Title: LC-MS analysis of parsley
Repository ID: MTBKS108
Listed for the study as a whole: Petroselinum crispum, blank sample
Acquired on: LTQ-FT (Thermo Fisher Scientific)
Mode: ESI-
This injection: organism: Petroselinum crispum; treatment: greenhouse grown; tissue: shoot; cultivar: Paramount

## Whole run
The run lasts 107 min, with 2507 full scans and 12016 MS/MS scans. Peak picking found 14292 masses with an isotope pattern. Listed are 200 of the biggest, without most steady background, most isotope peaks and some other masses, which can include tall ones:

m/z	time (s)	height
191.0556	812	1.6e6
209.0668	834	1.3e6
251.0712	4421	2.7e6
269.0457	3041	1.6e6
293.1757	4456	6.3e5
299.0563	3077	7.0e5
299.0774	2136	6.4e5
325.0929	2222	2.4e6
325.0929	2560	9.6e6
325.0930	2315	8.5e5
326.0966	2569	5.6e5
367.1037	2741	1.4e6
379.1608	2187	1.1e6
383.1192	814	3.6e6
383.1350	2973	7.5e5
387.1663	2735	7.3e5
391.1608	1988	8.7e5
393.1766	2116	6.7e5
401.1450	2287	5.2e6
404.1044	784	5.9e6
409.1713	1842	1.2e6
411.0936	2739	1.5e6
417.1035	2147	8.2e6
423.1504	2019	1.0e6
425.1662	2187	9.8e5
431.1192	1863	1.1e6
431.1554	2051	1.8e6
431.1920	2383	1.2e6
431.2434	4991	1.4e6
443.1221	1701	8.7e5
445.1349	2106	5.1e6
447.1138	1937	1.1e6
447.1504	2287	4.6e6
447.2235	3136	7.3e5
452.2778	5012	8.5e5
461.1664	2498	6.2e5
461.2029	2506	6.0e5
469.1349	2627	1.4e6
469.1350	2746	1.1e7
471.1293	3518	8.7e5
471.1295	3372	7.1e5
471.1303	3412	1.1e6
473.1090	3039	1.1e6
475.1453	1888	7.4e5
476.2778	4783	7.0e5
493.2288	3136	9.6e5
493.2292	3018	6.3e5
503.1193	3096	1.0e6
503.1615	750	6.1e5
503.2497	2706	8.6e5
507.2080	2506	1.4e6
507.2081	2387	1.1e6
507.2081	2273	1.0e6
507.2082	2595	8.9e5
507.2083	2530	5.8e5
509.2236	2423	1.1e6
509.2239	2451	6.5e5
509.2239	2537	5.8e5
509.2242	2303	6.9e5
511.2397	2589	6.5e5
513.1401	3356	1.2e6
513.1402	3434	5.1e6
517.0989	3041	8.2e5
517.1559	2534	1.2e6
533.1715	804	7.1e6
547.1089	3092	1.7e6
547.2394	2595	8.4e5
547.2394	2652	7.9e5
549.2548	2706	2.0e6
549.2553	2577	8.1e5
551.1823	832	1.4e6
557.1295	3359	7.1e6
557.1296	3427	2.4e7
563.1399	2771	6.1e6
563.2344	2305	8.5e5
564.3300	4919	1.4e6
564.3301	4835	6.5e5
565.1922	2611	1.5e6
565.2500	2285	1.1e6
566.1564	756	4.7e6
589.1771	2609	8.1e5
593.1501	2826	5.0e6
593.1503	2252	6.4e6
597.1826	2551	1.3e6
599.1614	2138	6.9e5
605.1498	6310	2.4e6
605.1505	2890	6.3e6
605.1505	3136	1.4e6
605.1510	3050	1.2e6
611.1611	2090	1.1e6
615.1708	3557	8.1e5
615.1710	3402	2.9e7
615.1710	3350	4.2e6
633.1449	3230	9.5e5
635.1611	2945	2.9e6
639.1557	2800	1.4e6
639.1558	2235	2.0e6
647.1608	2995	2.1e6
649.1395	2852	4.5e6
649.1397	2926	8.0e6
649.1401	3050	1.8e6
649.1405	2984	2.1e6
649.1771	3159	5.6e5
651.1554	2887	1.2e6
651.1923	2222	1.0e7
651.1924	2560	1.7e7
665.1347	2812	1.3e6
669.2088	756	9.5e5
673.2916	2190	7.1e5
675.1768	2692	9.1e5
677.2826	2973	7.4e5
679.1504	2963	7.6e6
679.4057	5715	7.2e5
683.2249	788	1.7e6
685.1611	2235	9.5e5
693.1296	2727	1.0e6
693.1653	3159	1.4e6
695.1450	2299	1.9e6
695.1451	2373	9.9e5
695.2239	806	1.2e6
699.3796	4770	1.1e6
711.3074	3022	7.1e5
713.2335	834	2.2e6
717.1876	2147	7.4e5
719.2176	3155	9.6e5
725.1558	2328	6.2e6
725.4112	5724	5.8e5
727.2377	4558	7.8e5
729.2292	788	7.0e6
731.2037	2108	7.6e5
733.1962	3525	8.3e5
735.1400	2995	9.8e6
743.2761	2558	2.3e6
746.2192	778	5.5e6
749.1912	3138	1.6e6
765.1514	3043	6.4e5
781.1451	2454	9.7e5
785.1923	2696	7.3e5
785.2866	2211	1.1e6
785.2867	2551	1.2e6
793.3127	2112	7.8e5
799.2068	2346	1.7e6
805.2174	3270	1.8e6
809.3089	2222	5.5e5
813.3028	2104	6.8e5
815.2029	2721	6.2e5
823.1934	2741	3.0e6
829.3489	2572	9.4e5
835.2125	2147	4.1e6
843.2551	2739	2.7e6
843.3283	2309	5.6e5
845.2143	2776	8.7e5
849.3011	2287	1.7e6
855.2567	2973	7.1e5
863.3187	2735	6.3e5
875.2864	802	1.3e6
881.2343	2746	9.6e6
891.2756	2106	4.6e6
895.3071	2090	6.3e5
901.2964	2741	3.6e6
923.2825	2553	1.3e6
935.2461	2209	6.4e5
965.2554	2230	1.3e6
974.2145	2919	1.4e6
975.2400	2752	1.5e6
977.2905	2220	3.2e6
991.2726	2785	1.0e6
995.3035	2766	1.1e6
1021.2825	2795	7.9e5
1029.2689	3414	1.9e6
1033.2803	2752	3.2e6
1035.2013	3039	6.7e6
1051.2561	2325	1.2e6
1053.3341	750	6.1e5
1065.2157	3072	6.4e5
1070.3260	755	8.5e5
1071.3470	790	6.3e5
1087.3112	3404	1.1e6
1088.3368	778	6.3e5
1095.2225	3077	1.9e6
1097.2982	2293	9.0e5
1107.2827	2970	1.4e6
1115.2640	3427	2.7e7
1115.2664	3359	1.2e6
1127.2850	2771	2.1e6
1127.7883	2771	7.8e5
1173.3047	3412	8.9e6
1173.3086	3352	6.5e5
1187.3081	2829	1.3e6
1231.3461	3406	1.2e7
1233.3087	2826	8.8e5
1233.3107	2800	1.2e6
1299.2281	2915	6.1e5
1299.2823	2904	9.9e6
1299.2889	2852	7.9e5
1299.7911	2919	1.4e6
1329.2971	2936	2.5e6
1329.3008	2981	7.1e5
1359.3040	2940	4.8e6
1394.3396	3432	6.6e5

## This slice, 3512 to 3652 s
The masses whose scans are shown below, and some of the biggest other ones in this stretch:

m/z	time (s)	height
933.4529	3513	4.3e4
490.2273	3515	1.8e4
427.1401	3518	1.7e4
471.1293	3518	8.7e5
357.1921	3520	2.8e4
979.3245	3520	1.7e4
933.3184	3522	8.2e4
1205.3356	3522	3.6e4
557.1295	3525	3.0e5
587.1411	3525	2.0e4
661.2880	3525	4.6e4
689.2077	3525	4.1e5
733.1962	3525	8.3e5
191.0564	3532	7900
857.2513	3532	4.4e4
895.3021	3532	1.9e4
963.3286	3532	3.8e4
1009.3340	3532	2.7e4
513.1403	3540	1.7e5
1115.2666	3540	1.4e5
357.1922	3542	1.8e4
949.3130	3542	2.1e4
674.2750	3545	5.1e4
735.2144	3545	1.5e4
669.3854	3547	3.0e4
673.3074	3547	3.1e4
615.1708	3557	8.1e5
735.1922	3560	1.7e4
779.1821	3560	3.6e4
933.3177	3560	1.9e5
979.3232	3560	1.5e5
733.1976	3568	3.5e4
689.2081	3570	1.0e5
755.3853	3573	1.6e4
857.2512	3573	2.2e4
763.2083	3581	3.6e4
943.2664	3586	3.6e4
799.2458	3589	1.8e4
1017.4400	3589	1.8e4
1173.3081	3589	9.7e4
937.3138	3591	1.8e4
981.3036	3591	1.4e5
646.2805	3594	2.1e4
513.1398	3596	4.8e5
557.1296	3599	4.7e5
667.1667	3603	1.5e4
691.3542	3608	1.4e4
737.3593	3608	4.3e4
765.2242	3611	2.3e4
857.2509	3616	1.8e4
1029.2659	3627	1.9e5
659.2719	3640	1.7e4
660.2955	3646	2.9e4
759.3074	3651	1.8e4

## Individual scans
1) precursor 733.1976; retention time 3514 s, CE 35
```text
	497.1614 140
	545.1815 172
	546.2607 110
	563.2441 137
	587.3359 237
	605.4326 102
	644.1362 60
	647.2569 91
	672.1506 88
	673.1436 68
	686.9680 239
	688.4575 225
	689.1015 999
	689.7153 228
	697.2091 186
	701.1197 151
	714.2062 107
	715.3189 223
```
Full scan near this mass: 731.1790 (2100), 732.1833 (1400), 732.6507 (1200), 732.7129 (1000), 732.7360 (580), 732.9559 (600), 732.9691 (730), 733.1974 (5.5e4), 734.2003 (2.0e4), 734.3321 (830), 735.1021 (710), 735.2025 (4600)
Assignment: Tentative composition C34H37O18-. Some main peaks are unassigned, so the spectrum may be mixed.

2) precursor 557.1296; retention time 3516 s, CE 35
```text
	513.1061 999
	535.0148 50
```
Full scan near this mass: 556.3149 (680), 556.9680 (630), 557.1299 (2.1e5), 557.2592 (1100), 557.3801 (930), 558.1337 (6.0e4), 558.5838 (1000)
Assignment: Ranked ion formulas (unconfirmed): C27H25O13-, score 0.71. Top candidate: [M-H]- of C27H26O13.

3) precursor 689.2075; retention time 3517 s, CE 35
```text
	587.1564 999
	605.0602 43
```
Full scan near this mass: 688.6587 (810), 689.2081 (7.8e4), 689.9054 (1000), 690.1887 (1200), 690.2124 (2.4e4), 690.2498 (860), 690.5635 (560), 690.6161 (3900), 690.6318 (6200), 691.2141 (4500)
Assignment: Tentative composition C33H37O16-. A better scan would help confirm this. (p = 0.83)

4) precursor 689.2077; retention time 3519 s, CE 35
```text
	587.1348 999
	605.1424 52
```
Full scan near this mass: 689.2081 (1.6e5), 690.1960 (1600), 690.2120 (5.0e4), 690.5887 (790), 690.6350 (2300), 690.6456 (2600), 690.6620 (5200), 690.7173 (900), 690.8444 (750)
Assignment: Tentative composition C33H37O16-. A better scan would help confirm this.

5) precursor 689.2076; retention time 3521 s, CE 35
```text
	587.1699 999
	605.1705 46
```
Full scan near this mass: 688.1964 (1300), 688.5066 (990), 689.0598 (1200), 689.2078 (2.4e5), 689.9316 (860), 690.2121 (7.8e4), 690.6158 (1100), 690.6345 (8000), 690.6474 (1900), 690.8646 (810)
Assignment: Tentative composition C33H37O16-. A better scan would help confirm this. Some main peaks are unassigned, so the spectrum may be mixed.

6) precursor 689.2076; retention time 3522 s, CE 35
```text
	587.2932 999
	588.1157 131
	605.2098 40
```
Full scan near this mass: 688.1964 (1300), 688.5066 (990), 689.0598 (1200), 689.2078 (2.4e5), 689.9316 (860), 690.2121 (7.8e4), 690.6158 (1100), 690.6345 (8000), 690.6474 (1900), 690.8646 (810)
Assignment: Tentative composition C33H37O16-. A better scan would help confirm this. Some main peaks are unassigned, so the spectrum may be mixed.

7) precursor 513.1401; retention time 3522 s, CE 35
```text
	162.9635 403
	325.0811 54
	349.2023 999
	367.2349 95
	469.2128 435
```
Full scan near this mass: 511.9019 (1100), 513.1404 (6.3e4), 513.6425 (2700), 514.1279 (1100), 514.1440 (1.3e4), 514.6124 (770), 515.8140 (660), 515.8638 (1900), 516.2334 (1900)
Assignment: Ion formula C26H25O11-; adduct and structure open. A better scan would help confirm this. Some main peaks are unassigned, so the spectrum may be mixed.

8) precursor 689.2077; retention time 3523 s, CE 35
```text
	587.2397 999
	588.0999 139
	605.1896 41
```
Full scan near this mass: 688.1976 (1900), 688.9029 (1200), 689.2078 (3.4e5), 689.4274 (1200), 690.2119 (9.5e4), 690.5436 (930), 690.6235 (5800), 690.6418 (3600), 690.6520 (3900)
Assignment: Tentative composition C33H37O16-. A better scan would help confirm this. Some main peaks are unassigned, so the spectrum may be mixed.

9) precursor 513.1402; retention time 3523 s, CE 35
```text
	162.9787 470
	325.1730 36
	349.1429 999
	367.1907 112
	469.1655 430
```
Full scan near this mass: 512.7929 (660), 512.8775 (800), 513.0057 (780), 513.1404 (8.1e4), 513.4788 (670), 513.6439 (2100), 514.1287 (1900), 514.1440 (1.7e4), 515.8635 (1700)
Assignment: Ion formula C26H25O11-; adduct and structure open. A better scan would help confirm this. Some main peaks are unassigned, so the spectrum may be mixed.

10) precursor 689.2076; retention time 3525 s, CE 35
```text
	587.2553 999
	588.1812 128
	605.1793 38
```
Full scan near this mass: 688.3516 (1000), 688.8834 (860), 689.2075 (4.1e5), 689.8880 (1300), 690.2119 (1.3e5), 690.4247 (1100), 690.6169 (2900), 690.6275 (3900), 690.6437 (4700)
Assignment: Tentative composition C33H37O16-. A better scan would help confirm this. Some main peaks are unassigned, so the spectrum may be mixed.

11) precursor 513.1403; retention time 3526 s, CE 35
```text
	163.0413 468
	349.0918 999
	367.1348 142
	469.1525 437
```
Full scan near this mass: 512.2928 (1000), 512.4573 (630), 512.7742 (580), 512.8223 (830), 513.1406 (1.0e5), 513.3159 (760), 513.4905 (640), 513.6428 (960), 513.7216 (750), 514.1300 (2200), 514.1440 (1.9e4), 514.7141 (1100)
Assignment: Ion formula C26H25O11-; adduct and structure open. (p = 0.99)

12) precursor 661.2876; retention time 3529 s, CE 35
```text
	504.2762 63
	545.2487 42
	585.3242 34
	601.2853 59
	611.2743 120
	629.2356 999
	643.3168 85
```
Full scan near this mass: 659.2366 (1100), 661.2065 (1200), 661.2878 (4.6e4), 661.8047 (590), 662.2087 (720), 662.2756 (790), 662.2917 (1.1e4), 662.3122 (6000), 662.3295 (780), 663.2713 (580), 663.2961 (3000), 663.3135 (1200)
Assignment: Ranked ion formulas (unconfirmed): C35H41N4O9-, score 0.10.

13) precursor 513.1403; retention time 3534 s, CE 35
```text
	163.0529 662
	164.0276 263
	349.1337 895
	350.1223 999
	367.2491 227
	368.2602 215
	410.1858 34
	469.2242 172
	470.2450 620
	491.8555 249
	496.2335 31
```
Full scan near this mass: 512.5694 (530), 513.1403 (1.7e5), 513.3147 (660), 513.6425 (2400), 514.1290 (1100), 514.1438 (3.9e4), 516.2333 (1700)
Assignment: Ion formula C26H25O11-; adduct and structure open. A better scan would help confirm this. Some main peaks are unassigned, so the spectrum may be mixed.

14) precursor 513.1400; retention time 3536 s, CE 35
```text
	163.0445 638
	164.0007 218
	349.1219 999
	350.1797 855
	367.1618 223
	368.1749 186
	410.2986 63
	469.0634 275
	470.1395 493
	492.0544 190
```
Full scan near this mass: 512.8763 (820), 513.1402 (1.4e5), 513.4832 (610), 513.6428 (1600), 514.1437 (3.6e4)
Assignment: Ion formula C26H25O11-; adduct and structure open. A better scan would help confirm this. Some main peaks are unassigned, so the spectrum may be mixed.

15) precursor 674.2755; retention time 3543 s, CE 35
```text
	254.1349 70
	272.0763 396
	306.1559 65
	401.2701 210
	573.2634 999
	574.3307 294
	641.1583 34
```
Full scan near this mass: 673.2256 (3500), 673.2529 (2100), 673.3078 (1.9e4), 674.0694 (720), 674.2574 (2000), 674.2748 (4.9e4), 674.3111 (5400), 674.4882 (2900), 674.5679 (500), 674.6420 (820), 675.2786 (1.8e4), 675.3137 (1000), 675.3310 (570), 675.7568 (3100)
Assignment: Ranked ion formulas (unconfirmed): C39H45FNO4S2-, score 0.16.

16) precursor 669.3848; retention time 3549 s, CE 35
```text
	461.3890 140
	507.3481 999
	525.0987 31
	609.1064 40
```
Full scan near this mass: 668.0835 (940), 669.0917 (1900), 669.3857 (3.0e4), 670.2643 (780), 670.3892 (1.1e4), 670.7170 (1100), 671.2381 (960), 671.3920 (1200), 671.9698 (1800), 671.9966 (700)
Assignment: Tentative composition C35H57O12-. A better scan would help confirm this. (p = 0.70)

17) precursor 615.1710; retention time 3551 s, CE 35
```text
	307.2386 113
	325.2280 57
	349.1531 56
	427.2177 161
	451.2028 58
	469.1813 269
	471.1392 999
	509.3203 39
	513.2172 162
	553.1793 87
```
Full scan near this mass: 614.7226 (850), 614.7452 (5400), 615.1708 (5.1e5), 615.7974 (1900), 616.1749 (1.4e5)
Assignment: Ranked ion formulas (unconfirmed): C22H37N2O14P2-, score 0.14.

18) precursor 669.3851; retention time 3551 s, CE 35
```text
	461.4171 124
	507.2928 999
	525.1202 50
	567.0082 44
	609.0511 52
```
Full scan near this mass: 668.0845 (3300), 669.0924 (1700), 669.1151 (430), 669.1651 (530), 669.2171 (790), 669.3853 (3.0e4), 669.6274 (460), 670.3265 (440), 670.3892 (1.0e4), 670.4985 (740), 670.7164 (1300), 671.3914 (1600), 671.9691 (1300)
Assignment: Ion formula C35H57O12-; adduct and structure open.

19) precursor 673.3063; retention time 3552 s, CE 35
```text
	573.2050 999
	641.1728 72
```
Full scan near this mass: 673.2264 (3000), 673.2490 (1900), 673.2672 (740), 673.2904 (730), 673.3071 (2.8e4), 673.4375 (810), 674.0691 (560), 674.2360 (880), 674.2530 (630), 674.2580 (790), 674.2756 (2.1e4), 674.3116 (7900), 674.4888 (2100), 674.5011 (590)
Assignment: Ranked ion formulas (unconfirmed): C26H50N4O14P-, score 0.48.

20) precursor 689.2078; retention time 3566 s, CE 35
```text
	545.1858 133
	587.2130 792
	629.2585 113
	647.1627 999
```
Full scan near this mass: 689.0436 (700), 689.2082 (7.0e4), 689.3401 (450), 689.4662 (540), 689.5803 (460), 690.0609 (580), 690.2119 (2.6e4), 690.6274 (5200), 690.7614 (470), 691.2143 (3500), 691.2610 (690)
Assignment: Precursor loses C3H6 to 647.1627. Ranked ion formulas (unconfirmed): C33H37O16-, score 0.89. Top candidate: [M-H]- of C33H38O16.

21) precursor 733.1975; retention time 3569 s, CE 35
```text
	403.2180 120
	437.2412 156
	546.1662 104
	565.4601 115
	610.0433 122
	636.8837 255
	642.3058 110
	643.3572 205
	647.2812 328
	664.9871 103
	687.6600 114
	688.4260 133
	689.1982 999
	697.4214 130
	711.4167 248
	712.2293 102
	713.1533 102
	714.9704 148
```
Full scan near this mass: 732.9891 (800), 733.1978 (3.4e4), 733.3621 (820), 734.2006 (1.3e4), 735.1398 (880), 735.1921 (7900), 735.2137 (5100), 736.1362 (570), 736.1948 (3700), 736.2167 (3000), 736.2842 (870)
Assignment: Tentative composition C34H37O18-. Some main peaks are unassigned, so the spectrum may be mixed.

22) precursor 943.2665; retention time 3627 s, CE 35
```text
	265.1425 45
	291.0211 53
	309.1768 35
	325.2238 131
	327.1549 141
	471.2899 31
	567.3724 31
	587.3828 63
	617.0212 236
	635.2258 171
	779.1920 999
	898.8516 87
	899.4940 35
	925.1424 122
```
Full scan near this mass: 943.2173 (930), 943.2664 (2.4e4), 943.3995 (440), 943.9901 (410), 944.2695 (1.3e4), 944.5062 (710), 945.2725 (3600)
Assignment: Tentative composition C48H47O20-. A better scan would help confirm this.

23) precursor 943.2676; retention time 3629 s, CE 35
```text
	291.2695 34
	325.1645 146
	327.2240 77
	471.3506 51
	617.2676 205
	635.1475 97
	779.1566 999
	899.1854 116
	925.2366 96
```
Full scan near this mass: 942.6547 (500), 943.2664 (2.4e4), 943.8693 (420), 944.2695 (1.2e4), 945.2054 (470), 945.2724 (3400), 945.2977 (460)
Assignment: Tentative composition C48H47O20-. A better scan would help confirm this.

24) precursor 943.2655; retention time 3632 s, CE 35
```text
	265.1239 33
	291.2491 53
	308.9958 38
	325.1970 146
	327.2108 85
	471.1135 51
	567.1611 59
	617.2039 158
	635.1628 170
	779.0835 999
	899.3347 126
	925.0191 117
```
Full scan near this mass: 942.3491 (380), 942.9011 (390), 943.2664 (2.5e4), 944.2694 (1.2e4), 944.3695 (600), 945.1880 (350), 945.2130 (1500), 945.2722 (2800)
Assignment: Assigned product ions: 635.1628 C29H31O16-, 617.2039 C34H33O11-. Tentative composition C48H47O20-. Some main peaks are unassigned, so the spectrum may be mixed.

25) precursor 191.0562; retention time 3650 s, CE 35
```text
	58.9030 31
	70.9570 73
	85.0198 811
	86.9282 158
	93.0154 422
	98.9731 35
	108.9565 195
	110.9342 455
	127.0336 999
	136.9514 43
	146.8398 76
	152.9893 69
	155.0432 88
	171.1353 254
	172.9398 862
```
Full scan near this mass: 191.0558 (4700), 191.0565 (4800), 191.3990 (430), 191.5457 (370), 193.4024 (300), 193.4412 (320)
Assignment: Tentative composition C7H11O6-. Some main peaks are unassigned, so the spectrum may be mixed. The spectrum may be mixed.

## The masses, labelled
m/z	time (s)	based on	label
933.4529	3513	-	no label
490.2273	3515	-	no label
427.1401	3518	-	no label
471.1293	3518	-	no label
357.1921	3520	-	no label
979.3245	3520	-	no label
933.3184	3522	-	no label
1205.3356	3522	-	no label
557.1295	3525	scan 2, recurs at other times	no label (perhaps background, or a peak's tail)
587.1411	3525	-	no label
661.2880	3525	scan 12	no label
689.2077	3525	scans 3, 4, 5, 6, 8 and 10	tentatively C33H37O16-
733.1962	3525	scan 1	tentatively C34H37O18- (the spectrum may be mixed)
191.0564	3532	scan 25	tentatively C7H11O6- (the spectrum may be mixed)
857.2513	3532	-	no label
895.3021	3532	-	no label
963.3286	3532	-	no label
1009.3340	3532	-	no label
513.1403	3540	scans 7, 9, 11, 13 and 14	probably C26H25O11- (the spectrum may be mixed)
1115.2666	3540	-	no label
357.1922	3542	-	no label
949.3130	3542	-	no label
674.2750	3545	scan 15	no label
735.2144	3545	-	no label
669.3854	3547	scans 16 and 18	tentatively C35H57O12-
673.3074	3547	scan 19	no label
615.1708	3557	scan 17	no label
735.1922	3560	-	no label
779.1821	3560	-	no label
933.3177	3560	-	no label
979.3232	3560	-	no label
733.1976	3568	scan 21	tentatively C34H37O18- (the spectrum may be mixed)
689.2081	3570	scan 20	no label
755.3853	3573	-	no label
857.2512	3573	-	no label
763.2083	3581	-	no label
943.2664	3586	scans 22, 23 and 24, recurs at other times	tentatively C48H47O20- (perhaps background, or a peak's tail)
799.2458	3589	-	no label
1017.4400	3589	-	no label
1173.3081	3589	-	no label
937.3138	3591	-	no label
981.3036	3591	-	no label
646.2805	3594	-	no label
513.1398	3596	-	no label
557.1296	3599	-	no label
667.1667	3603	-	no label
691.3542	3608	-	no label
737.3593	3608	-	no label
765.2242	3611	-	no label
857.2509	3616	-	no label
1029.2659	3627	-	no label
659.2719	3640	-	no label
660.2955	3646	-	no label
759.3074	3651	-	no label